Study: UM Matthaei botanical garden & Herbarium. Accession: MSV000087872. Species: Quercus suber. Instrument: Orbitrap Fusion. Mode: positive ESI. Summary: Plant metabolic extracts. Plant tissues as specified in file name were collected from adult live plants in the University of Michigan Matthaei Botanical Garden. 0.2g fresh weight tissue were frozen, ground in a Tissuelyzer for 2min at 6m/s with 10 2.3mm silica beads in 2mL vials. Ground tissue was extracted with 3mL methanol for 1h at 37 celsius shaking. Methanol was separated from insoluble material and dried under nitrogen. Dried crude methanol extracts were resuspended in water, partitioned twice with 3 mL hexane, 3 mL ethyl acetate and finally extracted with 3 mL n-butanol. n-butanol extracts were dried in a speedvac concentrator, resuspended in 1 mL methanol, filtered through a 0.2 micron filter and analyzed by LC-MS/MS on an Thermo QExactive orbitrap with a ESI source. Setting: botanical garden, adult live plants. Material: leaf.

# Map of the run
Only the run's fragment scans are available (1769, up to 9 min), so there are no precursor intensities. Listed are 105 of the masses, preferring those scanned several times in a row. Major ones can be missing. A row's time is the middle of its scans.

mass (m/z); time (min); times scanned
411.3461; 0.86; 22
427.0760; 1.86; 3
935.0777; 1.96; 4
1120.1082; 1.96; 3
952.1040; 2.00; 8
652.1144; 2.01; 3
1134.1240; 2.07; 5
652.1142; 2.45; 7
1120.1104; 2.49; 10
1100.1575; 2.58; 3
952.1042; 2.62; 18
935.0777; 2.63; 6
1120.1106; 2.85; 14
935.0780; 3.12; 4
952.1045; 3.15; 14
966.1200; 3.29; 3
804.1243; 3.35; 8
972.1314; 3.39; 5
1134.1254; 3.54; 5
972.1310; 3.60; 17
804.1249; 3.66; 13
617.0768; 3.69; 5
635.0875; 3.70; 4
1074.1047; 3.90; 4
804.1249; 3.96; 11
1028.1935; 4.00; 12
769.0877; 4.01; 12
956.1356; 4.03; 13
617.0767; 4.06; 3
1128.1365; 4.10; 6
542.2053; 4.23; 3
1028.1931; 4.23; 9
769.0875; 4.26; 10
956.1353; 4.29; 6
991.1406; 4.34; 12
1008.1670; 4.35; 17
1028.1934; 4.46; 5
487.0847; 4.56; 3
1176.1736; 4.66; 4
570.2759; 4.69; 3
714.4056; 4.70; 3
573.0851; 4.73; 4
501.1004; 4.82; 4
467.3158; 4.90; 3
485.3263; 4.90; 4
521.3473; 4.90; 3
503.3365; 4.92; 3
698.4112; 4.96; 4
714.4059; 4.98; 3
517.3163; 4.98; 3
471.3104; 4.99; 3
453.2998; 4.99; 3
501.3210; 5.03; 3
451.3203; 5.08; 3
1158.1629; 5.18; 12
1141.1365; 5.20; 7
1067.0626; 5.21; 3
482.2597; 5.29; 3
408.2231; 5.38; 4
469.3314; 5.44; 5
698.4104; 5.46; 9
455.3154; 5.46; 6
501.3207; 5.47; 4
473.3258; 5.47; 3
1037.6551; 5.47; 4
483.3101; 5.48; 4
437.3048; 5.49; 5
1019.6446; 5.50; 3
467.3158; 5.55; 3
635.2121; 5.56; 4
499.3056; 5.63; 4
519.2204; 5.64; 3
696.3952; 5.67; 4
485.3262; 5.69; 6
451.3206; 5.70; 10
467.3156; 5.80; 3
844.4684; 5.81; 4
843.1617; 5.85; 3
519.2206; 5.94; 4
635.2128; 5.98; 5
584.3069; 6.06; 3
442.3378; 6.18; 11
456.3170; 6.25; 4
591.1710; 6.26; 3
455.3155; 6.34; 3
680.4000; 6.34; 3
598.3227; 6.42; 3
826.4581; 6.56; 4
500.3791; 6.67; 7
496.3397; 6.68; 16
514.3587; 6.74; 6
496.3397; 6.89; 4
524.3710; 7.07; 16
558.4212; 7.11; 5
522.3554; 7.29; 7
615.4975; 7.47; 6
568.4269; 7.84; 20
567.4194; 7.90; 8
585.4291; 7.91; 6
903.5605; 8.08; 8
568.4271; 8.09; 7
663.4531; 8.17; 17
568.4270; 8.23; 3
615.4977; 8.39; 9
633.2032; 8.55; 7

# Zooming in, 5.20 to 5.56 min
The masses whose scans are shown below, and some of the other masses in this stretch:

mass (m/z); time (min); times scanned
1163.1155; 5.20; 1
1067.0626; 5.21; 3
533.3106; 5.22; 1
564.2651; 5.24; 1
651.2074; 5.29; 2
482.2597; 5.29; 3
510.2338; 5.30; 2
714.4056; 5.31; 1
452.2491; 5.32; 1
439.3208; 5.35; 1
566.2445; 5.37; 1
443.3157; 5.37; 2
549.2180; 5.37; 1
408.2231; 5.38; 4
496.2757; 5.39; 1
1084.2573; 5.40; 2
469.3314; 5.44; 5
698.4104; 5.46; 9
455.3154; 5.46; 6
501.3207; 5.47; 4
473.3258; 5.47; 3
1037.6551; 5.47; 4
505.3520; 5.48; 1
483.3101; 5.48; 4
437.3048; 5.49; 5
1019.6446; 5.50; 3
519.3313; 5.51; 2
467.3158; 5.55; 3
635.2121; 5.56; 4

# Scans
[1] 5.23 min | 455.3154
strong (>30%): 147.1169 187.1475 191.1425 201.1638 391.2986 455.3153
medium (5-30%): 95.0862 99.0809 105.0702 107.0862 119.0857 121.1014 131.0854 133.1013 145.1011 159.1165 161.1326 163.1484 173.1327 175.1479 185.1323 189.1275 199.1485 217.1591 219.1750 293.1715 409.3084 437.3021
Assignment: Composition C29H43O4+; not identified further. Estimated probability 1.00.
Peak formulas, by exact mass: 95.0862 C7H11+; 99.0809 C6H11O+; 105.0702 C8H9+; 107.0862 C8H11+; 119.0857 C9H11+; 121.1014 C9H13+; 131.0854 C10H11+; 133.1013 C10H13+; 145.1011 C11H13+; 147.1169 C11H15+; 159.1165 C12H15+; 161.1326 C12H17+; 163.1484 C12H19+; 173.1327 C13H17+; 175.1479 C13H19+; 185.1323 C14H17+; 187.1475 C14H19+; 189.1275 C13H17O+; 191.1425 C13H19O+; 199.1485 C15H19+; 201.1638 C15H21+; 217.1591 C15H21O+; 219.1750 C15H23O+; 391.2986 C28H39O+ loss of CH2O2 + H2O; 455.3153 C29H43O4+ precursor

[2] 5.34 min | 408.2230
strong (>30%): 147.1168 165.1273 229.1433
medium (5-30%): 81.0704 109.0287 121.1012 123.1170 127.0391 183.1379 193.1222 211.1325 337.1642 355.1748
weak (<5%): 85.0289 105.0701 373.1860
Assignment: Ion C18H34NO9+, likely [M+NH4]+ of C18H30O9; structure open. Estimated probability 0.97.
Peak formulas, by exact mass: 81.0704 C6H9+; 85.0289 C4H5O2+; 105.0701 C8H9+; 109.0287 C6H5O2+; 121.1012 C9H13+; 123.1170 C9H15+; 127.0391 C6H7O3+; 147.1168 C11H15+; 165.1273 C11H17O+; 183.1379 C11H19O2+; 193.1222 C12H17O2+; 211.1325 C12H19O3+ loss of C6H15NO6; 229.1433 C12H21O4+ loss of C6H13NO5; 337.1642 C18H25O6+; 355.1748 C18H27O7+ loss of 2 H2O + NH3; 373.1860 C18H29O8+ loss of H2O + NH3

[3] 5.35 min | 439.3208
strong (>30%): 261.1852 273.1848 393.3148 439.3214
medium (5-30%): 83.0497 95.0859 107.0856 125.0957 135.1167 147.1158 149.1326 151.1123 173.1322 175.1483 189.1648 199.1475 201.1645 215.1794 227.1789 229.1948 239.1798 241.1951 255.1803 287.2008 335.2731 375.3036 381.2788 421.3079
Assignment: Composition C29H43O3+; not identified further. Estimated probability 1.00.
Peak formulas, by exact mass: 83.0497 C5H7O+; 95.0859 C7H11+; 107.0856 C8H11+; 125.0957 C8H13O+; 135.1167 C10H15+; 149.1326 C11H17+; 151.1123 C10H15O+; 173.1322 C13H17+; 175.1483 C13H19+; 189.1648 C14H21+; 199.1475 C15H19+; 201.1645 C15H21+; 215.1794 C16H23+; 227.1789 C17H23+; 229.1948 C17H25+; 239.1798 C18H23+; 241.1951 C18H25+ loss of C11H18O3; 261.1852 C17H25O2+ loss of C12H18O; 273.1848 C18H25O2+ loss of C11H18O; 287.2008 C19H27O2+ loss of C10H16O; 335.2731 C25H35+ loss of C4H8O3; 381.2788 C26H37O2+ loss of C3H6O; 393.3148 C28H41O+ loss of CH2O2; 439.3214 C29H43O3+ precursor

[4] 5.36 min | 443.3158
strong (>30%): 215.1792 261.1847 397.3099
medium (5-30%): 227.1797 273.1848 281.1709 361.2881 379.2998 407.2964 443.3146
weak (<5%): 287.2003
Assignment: Composition C28H43O4+; not identified further. May be an in-source fragment. Estimated probability 0.99.
Peak formulas, by exact mass: 215.1792 C16H23+; 227.1797 C17H23+; 261.1847 C17H25O2+ loss of C11H18O2; 273.1848 C18H25O2+ loss of C10H18O2; 287.2003 C19H27O2+ loss of C9H16O2; 361.2881 C27H37+; 379.2998 C27H39O+ loss of CH2O2 + H2O; 397.3099 C27H41O2+ loss of CH2O2; 443.3146 C28H43O4+ precursor

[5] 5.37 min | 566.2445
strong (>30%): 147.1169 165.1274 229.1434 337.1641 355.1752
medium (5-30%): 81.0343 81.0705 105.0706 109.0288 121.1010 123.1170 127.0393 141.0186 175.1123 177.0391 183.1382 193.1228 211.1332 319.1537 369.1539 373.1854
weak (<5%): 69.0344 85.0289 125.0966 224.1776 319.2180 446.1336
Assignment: Tentative composition C24H40NO14+. Estimated probability 0.57.
Peak formulas, by exact mass: 69.0344 C4H5O+; 81.0343 C5H5O+; 81.0705 C6H9+; 85.0289 C4H5O2+; 105.0706 C8H9+; 109.0288 C6H5O2+; 121.1010 C9H13+; 123.1170 C9H15+; 125.0966 C8H13O+; 127.0393 C6H7O3+; 141.0186 C6H5O4+; 147.1169 C11H15+; 165.1274 C11H17O+; 175.1123 C12H15O+; 177.0391 C6H9O6+; 183.1382 C11H19O2+; 193.1228 C12H17O2+; 211.1332 C12H19O3+; 229.1434 C12H21O4+; 337.1641 C18H25O6+; 355.1752 C18H27O7+; 369.1539 C18H25O8+ loss of C6H15NO6; 373.1854 C18H29O8+ loss of C6H11NO6

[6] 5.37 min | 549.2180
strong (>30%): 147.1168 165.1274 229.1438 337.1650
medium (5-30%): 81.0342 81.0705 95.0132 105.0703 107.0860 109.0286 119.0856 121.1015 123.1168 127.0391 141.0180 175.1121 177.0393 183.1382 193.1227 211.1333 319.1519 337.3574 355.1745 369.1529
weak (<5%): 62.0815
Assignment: Tentative composition C24H37O14+. Estimated probability 0.79.
Peak formulas, by exact mass: 81.0342 C5H5O+; 81.0705 C6H9+; 95.0132 C5H3O2+; 105.0703 C8H9+; 107.0860 C8H11+; 109.0286 C6H5O2+; 119.0856 C9H11+; 121.1015 C9H13+; 123.1168 C9H15+; 127.0391 C6H7O3+; 141.0180 C6H5O4+; 147.1168 C11H15+; 165.1274 C11H17O+; 175.1121 C12H15O+; 177.0393 C6H9O6+; 183.1382 C11H19O2+; 193.1227 C12H17O2+; 211.1333 C12H19O3+; 229.1438 C12H21O4+; 337.1650 C18H25O6+; 355.1745 C18H27O7+ loss of C6H10O7

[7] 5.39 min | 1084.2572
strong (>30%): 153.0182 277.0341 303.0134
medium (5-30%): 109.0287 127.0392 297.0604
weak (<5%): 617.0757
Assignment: Small ions: 127.0392 C6H7O3+, 109.0287 C6H5O2+.

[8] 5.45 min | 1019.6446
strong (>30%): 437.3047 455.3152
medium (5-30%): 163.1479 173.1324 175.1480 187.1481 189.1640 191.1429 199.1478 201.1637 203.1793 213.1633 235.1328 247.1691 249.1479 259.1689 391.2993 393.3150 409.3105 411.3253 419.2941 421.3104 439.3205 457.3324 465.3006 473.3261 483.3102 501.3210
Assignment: Tentatively CC1CCC2(C(=O)O)CCC3(C)C(=CCC4C5(C)CC(O)C(O)C(C)(C(=O)OC6C(O)CC7(C)C(CCC8(C)C7CC=C7C9C(C(=O)O)(CCC(C)C9(C)O)CCC78C)C6(C)C(=O)O)C5CCC43C)C2C1(C)O or a related isomer (C60H90O13, [M+H]+). Estimated probability 0.50.
Candidates for C60H90O13 [M+H]+, with the chance of each: CC1CCC2(C(=O)O)CCC3(C)C(=CCC4C5(C)CC(O)C(O)C(C)(C(=O)OC6C(O)CC7(C)C(CCC8(C)C7CC=C7C9C(C(=O)O)(CCC(C)C9(C)O)CCC78C)C6(C)C(=O)O)C5CCC43C)C2C1(C)O 26%; CC1CCC2(C(=O)O)CCC3(C)C(=CCC4C5(C)CC(O)C(O)C(C)(C(=O)OC6CC7(C)C(CCC8(C)C7CC=C7C9C(C(=O)O)(CCC(C)C9(C)O)CCC78C)C(C)(C(=O)O)C6O)C5CCC43C)C2C1(C)O 4%; not listed 70%
Peak formulas, by exact mass: 163.1479 C12H19+; 173.1324 C13H17+; 175.1480 C13H19+; 187.1481 C14H19+; 189.1640 C14H21+; 191.1429 C13H19O+; 199.1478 C15H19+; 201.1637 C15H21+; 203.1793 C15H23+; 213.1633 C16H21+; 235.1328 C14H19O3+; 247.1691 C16H23O2+; 249.1479 C15H21O3+; 259.1689 C17H23O2+; 391.2993 C28H39O+; 393.3150 C28H41O+; 409.3105 C28H41O2+; 411.3253 C28H43O2+; 419.2941 C29H39O2+; 421.3104 C29H41O2+; 437.3047 C29H41O3+; 439.3205 C29H43O3+; 455.3152 C29H43O4+; 457.3324 C29H45O4+; 465.3006 C30H41O4+; 473.3261 C29H45O5+; 483.3102 C30H43O5+; 501.3210 C30H45O6+

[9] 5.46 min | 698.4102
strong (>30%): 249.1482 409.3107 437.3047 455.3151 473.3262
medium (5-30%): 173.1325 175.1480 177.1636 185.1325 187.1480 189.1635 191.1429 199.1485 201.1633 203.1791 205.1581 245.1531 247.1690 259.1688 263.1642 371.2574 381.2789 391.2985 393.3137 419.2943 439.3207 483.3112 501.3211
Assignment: Ion C36H60NO12+, likely [M+NH4]+ of C36H56O12; structure open. Estimated probability 1.00. Class: Prenol lipids.
Candidates for C36H56O12 [M+NH4]+, with the chance of each: Suavissimoside R1, CC1CCC2(C(=O)OC3OC(CO)C(O)C(O)C3O)CCC3(C)C(=CCC4C5(C)CC(O)C(O)C(C)(C(=O)O)C5CCC43C)C2C1(C)O 9%; CC1(C)CCC2(C(=O)OC3OC(CO)C(O)C(O)C3O)CCC3(C)C(=CCC4C5(C)CC(O)C(O)C(C)(OC=O)C5CCC43C)C2C1O 4%; not listed 87%
Peak formulas, by exact mass: 173.1325 C13H17+; 175.1480 C13H19+; 177.1636 C13H21+; 185.1325 C14H17+; 187.1480 C14H19+; 189.1635 C14H21+; 191.1429 C13H19O+; 199.1485 C15H19+; 201.1633 C15H21+; 203.1791 C15H23+; 205.1581 C14H21O+; 245.1531 C16H21O2+; 247.1690 C16H23O2+; 249.1482 C15H21O3+; 259.1688 C17H23O2+; 263.1642 C16H23O3+; 371.2574 C24H35O3+; 381.2789 C26H37O2+; 409.3107 C28H41O2+; 439.3207 C29H43O3+; 455.3151 C29H43O4+; 473.3262 C29H45O5+; 501.3211 C30H45O6+ loss of C6H15NO6

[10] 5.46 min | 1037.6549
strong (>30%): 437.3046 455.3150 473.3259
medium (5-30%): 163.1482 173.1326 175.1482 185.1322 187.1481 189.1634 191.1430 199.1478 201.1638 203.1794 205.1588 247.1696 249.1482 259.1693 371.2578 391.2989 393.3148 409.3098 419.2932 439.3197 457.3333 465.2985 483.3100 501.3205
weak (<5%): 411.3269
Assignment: Composition C60H93O14+; not identified further. Estimated probability 0.97.
Peak formulas, by exact mass: 163.1482 C12H19+; 173.1326 C13H17+; 175.1482 C13H19+; 185.1322 C14H17+; 187.1481 C14H19+; 189.1634 C14H21+; 191.1430 C13H19O+; 199.1478 C15H19+; 201.1638 C15H21+; 203.1794 C15H23+; 205.1588 C14H21O+; 247.1696 C16H23O2+; 249.1482 C15H21O3+; 259.1693 C17H23O2+; 371.2578 C24H35O3+; 391.2989 C28H39O+; 393.3148 C28H41O+; 409.3098 C28H41O2+; 411.3269 C28H43O2+; 437.3046 C29H41O3+; 439.3197 C29H43O3+; 455.3150 C29H43O4+; 473.3259 C29H45O5+; 483.3100 C30H43O5+; 501.3205 C30H45O6+

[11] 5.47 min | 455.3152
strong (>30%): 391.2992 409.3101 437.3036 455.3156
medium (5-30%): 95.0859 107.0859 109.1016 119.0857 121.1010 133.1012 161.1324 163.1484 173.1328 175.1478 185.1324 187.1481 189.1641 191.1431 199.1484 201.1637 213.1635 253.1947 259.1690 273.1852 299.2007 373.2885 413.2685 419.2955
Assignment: Composition C29H43O4+; not identified further. May be an in-source fragment. Estimated probability 1.00.
Peak formulas, by exact mass: 95.0859 C7H11+; 107.0859 C8H11+; 109.1016 C8H13+; 119.0857 C9H11+; 121.1010 C9H13+; 133.1012 C10H13+; 161.1324 C12H17+; 163.1484 C12H19+; 173.1328 C13H17+; 175.1478 C13H19+; 185.1324 C14H17+; 187.1481 C14H19+; 189.1641 C14H21+; 191.1431 C13H19O+; 199.1484 C15H19+; 201.1637 C15H21+; 213.1635 C16H21+; 253.1947 C19H25+; 259.1690 C17H23O2+ loss of C12H20O2; 273.1852 C18H25O2+ loss of C11H18O2; 299.2007 C20H27O2+ loss of C9H16O2; 373.2885 C28H37+; 391.2992 C28H39O+ loss of CH2O2 + H2O; 409.3101 C28H41O2+ loss of CH2O2; 413.2685 C26H37O4+ loss of C3H6; 419.2955 C29H39O2+ loss of 2 H2O; 455.3156 C29H43O4+ precursor

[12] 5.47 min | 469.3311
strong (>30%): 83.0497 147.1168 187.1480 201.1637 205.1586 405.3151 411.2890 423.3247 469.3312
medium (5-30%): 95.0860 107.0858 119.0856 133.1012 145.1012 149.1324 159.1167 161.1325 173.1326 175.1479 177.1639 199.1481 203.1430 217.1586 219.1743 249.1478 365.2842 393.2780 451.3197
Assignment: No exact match. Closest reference: Asiatic Acid, CC1CCC2(C(=O)O)CCC3(C)C(=CCC4C5(C)CC(O)C(O)C(C)(CO)C5CCC43C)C2C1C ([M+H-H2O]+ 471.3469), shifted by -2.0157 (-H2). Ion formula C30H45O4+. The link is tentative.
Peak formulas, by exact mass: 95.0860 C7H11+; 107.0858 C8H11+; 119.0856 C9H11+; 133.1012 C10H13+; 145.1012 C11H13+; 147.1168 C11H15+; 149.1324 C11H17+; 159.1167 C12H15+; 161.1325 C12H17+; 173.1326 C13H17+; 175.1479 C13H19+; 177.1639 C13H21+; 187.1480 C14H19+; 199.1481 C15H19+; 201.1637 C15H21+; 203.1430 C14H19O+; 205.1586 C14H21O+; 217.1586 C15H21O+; 219.1743 C15H23O+; 405.3151 C29H41O+ loss of CH2O2 + H2O; 423.3247 C29H43O2+ loss of CH2O2; 451.3197 C30H43O3+ loss of H2O; 469.3312 C30H45O4+ precursor

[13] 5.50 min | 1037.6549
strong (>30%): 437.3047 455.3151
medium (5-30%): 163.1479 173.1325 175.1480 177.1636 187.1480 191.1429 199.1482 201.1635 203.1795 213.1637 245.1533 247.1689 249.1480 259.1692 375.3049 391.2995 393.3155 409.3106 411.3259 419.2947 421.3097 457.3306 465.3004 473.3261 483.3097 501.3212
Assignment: Composition C60H93O14+; not identified further. Estimated probability 0.97.
Peak formulas, by exact mass: 163.1479 C12H19+; 173.1325 C13H17+; 175.1480 C13H19+; 177.1636 C13H21+; 187.1480 C14H19+; 191.1429 C13H19O+; 199.1482 C15H19+; 201.1635 C15H21+; 203.1795 C15H23+; 213.1637 C16H21+; 245.1533 C16H21O2+; 247.1689 C16H23O2+; 249.1480 C15H21O3+; 259.1692 C17H23O2+; 375.3049 C28H39+; 391.2995 C28H39O+; 393.3155 C28H41O+; 409.3106 C28H41O2+; 411.3259 C28H43O2+; 419.2947 C29H39O2+; 421.3097 C29H41O2+; 437.3047 C29H41O3+; 455.3151 C29H43O4+; 457.3306 C29H45O4+; 465.3004 C30H41O4+; 473.3261 C29H45O5+; 483.3097 C30H43O5+; 501.3212 C30H45O6+

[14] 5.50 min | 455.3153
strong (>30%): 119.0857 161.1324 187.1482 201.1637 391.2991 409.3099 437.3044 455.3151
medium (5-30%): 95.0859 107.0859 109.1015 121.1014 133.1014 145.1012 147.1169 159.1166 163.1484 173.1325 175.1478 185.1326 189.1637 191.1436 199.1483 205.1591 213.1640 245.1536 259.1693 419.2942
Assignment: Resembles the [M+H]+ spectrum of a known compound (C=C(C)C1CCC2(C(=O)O)CCC3(C)C(CCC4C5(C)CCC(=O)C(C)(C)C5C(O)CC43C)C12, m/z 471.3469); the precursor differs by -CH4. Likely C29H42O4, observed as [M+H]+. The link is tentative.
Peak formulas, by exact mass: 95.0859 C7H11+; 107.0859 C8H11+; 109.1015 C8H13+; 119.0857 C9H11+; 121.1014 C9H13+; 133.1014 C10H13+; 145.1012 C11H13+; 147.1169 C11H15+; 159.1166 C12H15+; 161.1324 C12H17+; 163.1484 C12H19+; 173.1325 C13H17+; 175.1478 C13H19+; 185.1326 C14H17+; 187.1482 C14H19+; 189.1637 C14H21+; 199.1483 C15H19+; 201.1637 C15H21+; 205.1591 C14H21O+; 213.1640 C16H21+; 391.2991 C28H39O+ loss of CH2O2 + H2O; 419.2942 C29H39O2+ loss of 2 H2O; 437.3044 C29H41O3+ loss of H2O; 455.3151 C29H43O4+ precursor

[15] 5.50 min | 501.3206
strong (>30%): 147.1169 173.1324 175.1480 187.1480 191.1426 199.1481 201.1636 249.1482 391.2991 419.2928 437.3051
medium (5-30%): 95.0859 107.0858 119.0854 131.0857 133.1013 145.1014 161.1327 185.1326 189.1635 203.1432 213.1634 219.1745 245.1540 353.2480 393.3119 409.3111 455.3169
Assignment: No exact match. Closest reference: ilexgeninA, CC1CCC2(C(=O)O)CCC3(C)C(=CCC4C5(C)CCC(O)C(C)(C(=O)O)C5CCC43C)C2C1(C)O ([M+H]+ 503.3367), shifted by -2.0157 (-H2). Likely C30H44O6, observed as [M+H]+. Treat the relationship as a lead only.
Peak formulas, by exact mass: 95.0859 C7H11+; 107.0858 C8H11+; 119.0854 C9H11+; 131.0857 C10H11+; 133.1013 C10H13+; 145.1014 C11H13+; 147.1169 C11H15+; 161.1327 C12H17+; 173.1324 C13H17+; 175.1480 C13H19+; 185.1326 C14H17+; 187.1480 C14H19+; 189.1635 C14H21+; 191.1426 C13H19O+; 199.1481 C15H19+; 201.1636 C15H21+; 213.1634 C16H21+; 219.1745 C15H23O+; 245.1540 C16H21O2+; 391.2991 C28H39O+ loss of C2H6O5; 437.3051 C29H41O3+ loss of CH2O2 + H2O

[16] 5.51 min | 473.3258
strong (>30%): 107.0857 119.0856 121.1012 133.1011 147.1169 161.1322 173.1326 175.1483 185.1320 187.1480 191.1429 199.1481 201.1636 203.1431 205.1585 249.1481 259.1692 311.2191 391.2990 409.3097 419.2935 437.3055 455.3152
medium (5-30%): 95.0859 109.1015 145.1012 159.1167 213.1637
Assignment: Level 3: related to the [M+H]+ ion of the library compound, C=C(C)C1CCC2(C(=O)O)CCC3(C)C(CCC4C5(C)CCC(=O)C(C)(C)C5C(O)CC43C)C12, with +O -CH2 (+1.9793 Da). Ion C29H45O5+, neutral C29H44O5. The link is tentative.
Peak formulas, by exact mass: 95.0859 C7H11+; 107.0857 C8H11+; 109.1015 C8H13+; 119.0856 C9H11+; 121.1012 C9H13+; 133.1011 C10H13+; 145.1012 C11H13+; 147.1169 C11H15+; 159.1167 C12H15+; 161.1322 C12H17+; 173.1326 C13H17+; 175.1483 C13H19+; 185.1320 C14H17+; 187.1480 C14H19+; 191.1429 C13H19O+; 199.1481 C15H19+; 201.1636 C15H21+; 203.1431 C14H19O+; 205.1585 C14H21O+; 213.1637 C16H21+; 391.2990 C28H39O+; 409.3097 C28H41O2+ loss of CH2O2 + H2O; 437.3055 C29H41O3+ loss of 2 H2O; 455.3152 C29H43O4+ loss of H2O

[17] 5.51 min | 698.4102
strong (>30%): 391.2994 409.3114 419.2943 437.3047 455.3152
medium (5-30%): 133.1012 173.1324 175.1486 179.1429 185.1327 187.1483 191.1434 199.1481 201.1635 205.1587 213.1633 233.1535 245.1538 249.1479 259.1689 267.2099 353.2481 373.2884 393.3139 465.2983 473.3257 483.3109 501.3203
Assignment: Ion C36H60NO12+, likely [M+NH4]+ of C36H56O12; structure open. Estimated probability 1.00. Class: Prenol lipids.
Candidates for C36H56O12 [M+NH4]+, with the chance of each: Suavissimoside R1, CC1CCC2(C(=O)OC3OC(CO)C(O)C(O)C3O)CCC3(C)C(=CCC4C5(C)CC(O)C(O)C(C)(C(=O)O)C5CCC43C)C2C1(C)O 9%; CC1(C)CCC2(C(=O)OC3OC(CO)C(O)C(O)C3O)CCC3(C)C(=CCC4C5(C)CC(O)C(O)C(C)(OC=O)C5CCC43C)C2C1O 4%; not listed 87%
Peak formulas, by exact mass: 133.1012 C10H13+; 173.1324 C13H17+; 175.1486 C13H19+; 179.1429 C12H19O+; 185.1327 C14H17+; 187.1483 C14H19+; 191.1434 C13H19O+; 199.1481 C15H19+; 201.1635 C15H21+; 205.1587 C14H21O+; 213.1633 C16H21+; 233.1535 C15H21O2+; 245.1538 C16H21O2+; 249.1479 C15H21O3+; 259.1689 C17H23O2+; 267.2099 C20H27+; 353.2481 C24H33O2+; 373.2884 C28H37+; 409.3114 C28H41O2+; 455.3152 C29H43O4+; 473.3257 C29H45O5+; 501.3203 C30H45O6+ loss of C6H15NO6

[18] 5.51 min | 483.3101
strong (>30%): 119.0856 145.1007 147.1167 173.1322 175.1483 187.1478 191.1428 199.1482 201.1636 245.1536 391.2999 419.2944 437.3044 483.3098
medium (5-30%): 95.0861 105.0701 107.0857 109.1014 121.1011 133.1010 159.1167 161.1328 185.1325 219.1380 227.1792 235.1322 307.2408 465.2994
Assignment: Elutes with scan 15, and the two masses fit one molecule, C30H44O6, as [M+H]+ there and [M+H-H2O]+ here. So this ion is probably C30H43O5+.
Peak formulas, by exact mass: 107.0857 C8H11+; 119.0856 C9H11+; 121.1011 C9H13+; 133.1010 C10H13+; 145.1007 C11H13+; 147.1167 C11H15+; 159.1167 C12H15+; 161.1328 C12H17+; 173.1322 C13H17+; 175.1483 C13H19+; 185.1325 C14H17+; 187.1478 C14H19+; 199.1482 C15H19+; 201.1636 C15H21+; 219.1380 C14H19O2+; 227.1792 C17H23+; 245.1536 C16H21O2+; 419.2944 C29H39O2+ loss of CH2O2 + H2O; 437.3044 C29H41O3+ loss of CH2O2; 465.2994 C30H41O4+ loss of H2O; 483.3098 C30H43O5+ precursor

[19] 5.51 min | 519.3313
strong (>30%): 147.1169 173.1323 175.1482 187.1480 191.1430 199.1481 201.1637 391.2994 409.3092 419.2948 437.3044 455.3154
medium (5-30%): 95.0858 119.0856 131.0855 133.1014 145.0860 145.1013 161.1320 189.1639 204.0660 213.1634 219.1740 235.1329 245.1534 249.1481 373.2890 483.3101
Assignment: [M+H]+ of C30H46O7; probably CC1(C)CCC2(C(=O)O)CCC3(C)C(=CCC4C5(C)CC(O)C(O)C(C)(C(=O)O)C5CCC43C)C2C1O or a near isomer. Estimated probability 0.71. Class: Prenol lipids.
Peak formulas, by exact mass: 95.0858 C7H11+; 119.0856 C9H11+; 131.0855 C10H11+; 133.1014 C10H13+; 145.0860 C7H13O3+; 145.1013 C11H13+; 147.1169 C11H15+; 161.1320 C12H17+; 173.1323 C13H17+; 175.1482 C13H19+; 187.1480 C14H19+; 189.1639 C14H21+; 191.1430 C13H19O+; 199.1481 C15H19+; 201.1637 C15H21+; 213.1634 C16H21+; 219.1740 C15H23O+; 235.1329 C14H19O3+; 245.1534 C16H21O2+; 249.1481 C15H21O3+; 373.2890 C28H37+; 391.2994 C28H39O+; 409.3092 C28H41O2+ loss of C2H6O5; 419.2948 C29H39O2+; 437.3044 C29H41O3+; 455.3154 C29H43O4+ loss of CH2O2 + H2O; 483.3101 C30H43O5+ loss of 2 H2O

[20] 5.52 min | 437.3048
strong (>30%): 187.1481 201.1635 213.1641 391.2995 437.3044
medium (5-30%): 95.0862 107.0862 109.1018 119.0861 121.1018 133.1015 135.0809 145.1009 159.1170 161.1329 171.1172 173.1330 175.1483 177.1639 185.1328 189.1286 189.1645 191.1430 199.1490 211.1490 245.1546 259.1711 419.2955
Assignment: Elutes with scan 14, and the two masses fit one molecule, C29H42O4, as [M+H]+ there and [M+H-H2O]+ here. So this ion is probably C29H41O3+.
Peak formulas, by exact mass: 107.0862 C8H11+; 109.1018 C8H13+; 119.0861 C9H11+; 121.1018 C9H13+; 133.1015 C10H13+; 145.1009 C11H13+; 159.1170 C12H15+; 161.1329 C12H17+; 171.1172 C13H15+; 173.1330 C13H17+; 175.1483 C13H19+; 177.1639 C13H21+; 185.1328 C14H17+; 187.1481 C14H19+; 189.1645 C14H21+; 199.1490 C15H19+; 201.1635 C15H21+; 211.1490 C16H19+; 213.1641 C16H21+; 391.2995 C28H39O+ loss of CH2O2; 419.2955 C29H39O2+ loss of H2O; 437.3044 C29H41O3+ precursor

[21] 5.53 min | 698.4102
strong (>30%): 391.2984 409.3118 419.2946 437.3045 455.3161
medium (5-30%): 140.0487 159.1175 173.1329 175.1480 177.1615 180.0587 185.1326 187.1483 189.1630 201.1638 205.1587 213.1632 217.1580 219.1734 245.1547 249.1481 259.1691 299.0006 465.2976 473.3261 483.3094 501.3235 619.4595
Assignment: Ion C36H60NO12+, likely [M+NH4]+ of C36H56O12; structure open. Estimated probability 0.98. Class: Prenol lipids.
Candidates for C36H56O12 [M+NH4]+, with the chance of each: Suavissimoside R1, CC1CCC2(C(=O)OC3OC(CO)C(O)C(O)C3O)CCC3(C)C(=CCC4C5(C)CC(O)C(O)C(C)(C(=O)O)C5CCC43C)C2C1(C)O 9%; CC1(C)CCC2(C(=O)OC3OC(CO)C(O)C(O)C3O)CCC3(C)C(=CCC4C5(C)CC(O)C(O)C(C)(OC=O)C5CCC43C)C2C1O 4%; not listed 87%
Peak formulas, by exact mass: 159.1175 C12H15+; 173.1329 C13H17+; 175.1480 C13H19+; 185.1326 C14H17+; 187.1483 C14H19+; 189.1630 C14H21+; 201.1638 C15H21+; 205.1587 C14H21O+; 213.1632 C16H21+; 217.1580 C15H21O+; 249.1481 C15H21O3+; 259.1691 C17H23O2+; 455.3161 C29H43O4+; 473.3261 C29H45O5+; 501.3235 C33H43NO3+•

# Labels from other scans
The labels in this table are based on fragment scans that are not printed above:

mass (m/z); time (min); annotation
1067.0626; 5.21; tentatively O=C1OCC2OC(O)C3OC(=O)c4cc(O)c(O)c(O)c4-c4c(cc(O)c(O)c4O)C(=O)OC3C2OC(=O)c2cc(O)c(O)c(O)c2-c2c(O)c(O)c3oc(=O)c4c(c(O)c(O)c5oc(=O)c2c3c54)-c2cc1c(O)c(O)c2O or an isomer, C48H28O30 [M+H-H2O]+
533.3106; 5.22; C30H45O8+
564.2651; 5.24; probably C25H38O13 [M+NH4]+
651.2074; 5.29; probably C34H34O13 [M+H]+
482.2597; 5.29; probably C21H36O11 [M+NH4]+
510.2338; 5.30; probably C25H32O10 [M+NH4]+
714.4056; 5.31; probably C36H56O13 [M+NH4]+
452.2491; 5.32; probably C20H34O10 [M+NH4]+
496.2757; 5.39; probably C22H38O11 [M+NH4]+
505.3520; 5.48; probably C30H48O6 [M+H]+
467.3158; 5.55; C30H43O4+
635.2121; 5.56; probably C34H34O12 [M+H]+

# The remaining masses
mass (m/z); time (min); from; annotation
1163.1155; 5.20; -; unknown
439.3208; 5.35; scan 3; C29H43O3+
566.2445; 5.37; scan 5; tentatively C24H40NO14+
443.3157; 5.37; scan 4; C28H43O4+
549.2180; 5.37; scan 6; tentatively C24H37O14+
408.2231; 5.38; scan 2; probably C18H30O9 [M+NH4]+
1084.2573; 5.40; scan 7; unknown
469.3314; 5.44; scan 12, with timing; probably [M+H-2H2O]+ of the molecule that gives 505.3520 (C30H48O6)
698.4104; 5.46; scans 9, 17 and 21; probably C36H56O12 [M+NH4]+
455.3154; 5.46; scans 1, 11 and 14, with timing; probably [M+H-H2O]+ of the molecule that gives 473.3258 (C29H44O5)
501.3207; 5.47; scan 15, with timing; probably [M+H-H2O]+ of the molecule that gives 519.3313 (C30H46O7)
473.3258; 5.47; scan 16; probably C29H44O5 [M+H]+
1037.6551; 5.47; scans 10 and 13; C60H93O14+
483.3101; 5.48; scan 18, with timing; probably [M+H-2H2O]+ of the molecule that gives 519.3313 (C30H46O7)
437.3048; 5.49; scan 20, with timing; probably [M+H-2H2O]+ of the molecule that gives 473.3258 (C29H44O5)
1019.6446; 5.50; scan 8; tentatively CC1CCC2(C(=O)O)CCC3(C)C(=CCC4C5(C)CC(O)C(O)C(C)(C(=O)OC6C(O)CC7(C)C(CCC8(C)C7CC=C7C9C(C(=O)O)(CCC(C)C9(C)O)CCC78C)C6(C)C(=O)O)C5CCC43C)C2C1(C)O or an isomer, C60H90O13 [M+H]+
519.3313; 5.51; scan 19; likely CC1(C)CCC2(C(=O)O)CCC3(C)C(=CCC4C5(C)CC(O)C(O)C(C)(C(=O)O)C5CCC43C)C2C1O or an isomer, C30H46O7 [M+H]+

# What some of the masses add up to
- At 5.47 min, 3 masses probably come from one molecule, C29H44O5: 473.3258 [M+H]+, 455.3154 [M+H-H2O]+ and 437.3048 [M+H-2H2O]+.
- At 5.48 min, 2 masses probably come from one molecule, C30H48O6: 505.3520 [M+H]+ and 469.3314 [M+H-2H2O]+.
- At 5.51 min, 3 masses probably come from one molecule, likely CC1(C)CCC2(C(=O)O)CCC3(C)C(=CCC4C5(C)CC(O)C(O)C(C)(C(=O)O)C5CCC43C)C2C1O or an isomer (C30H46O7): 519.3313 [M+H]+, 501.3207 [M+H-H2O]+ and 483.3101 [M+H-2H2O]+.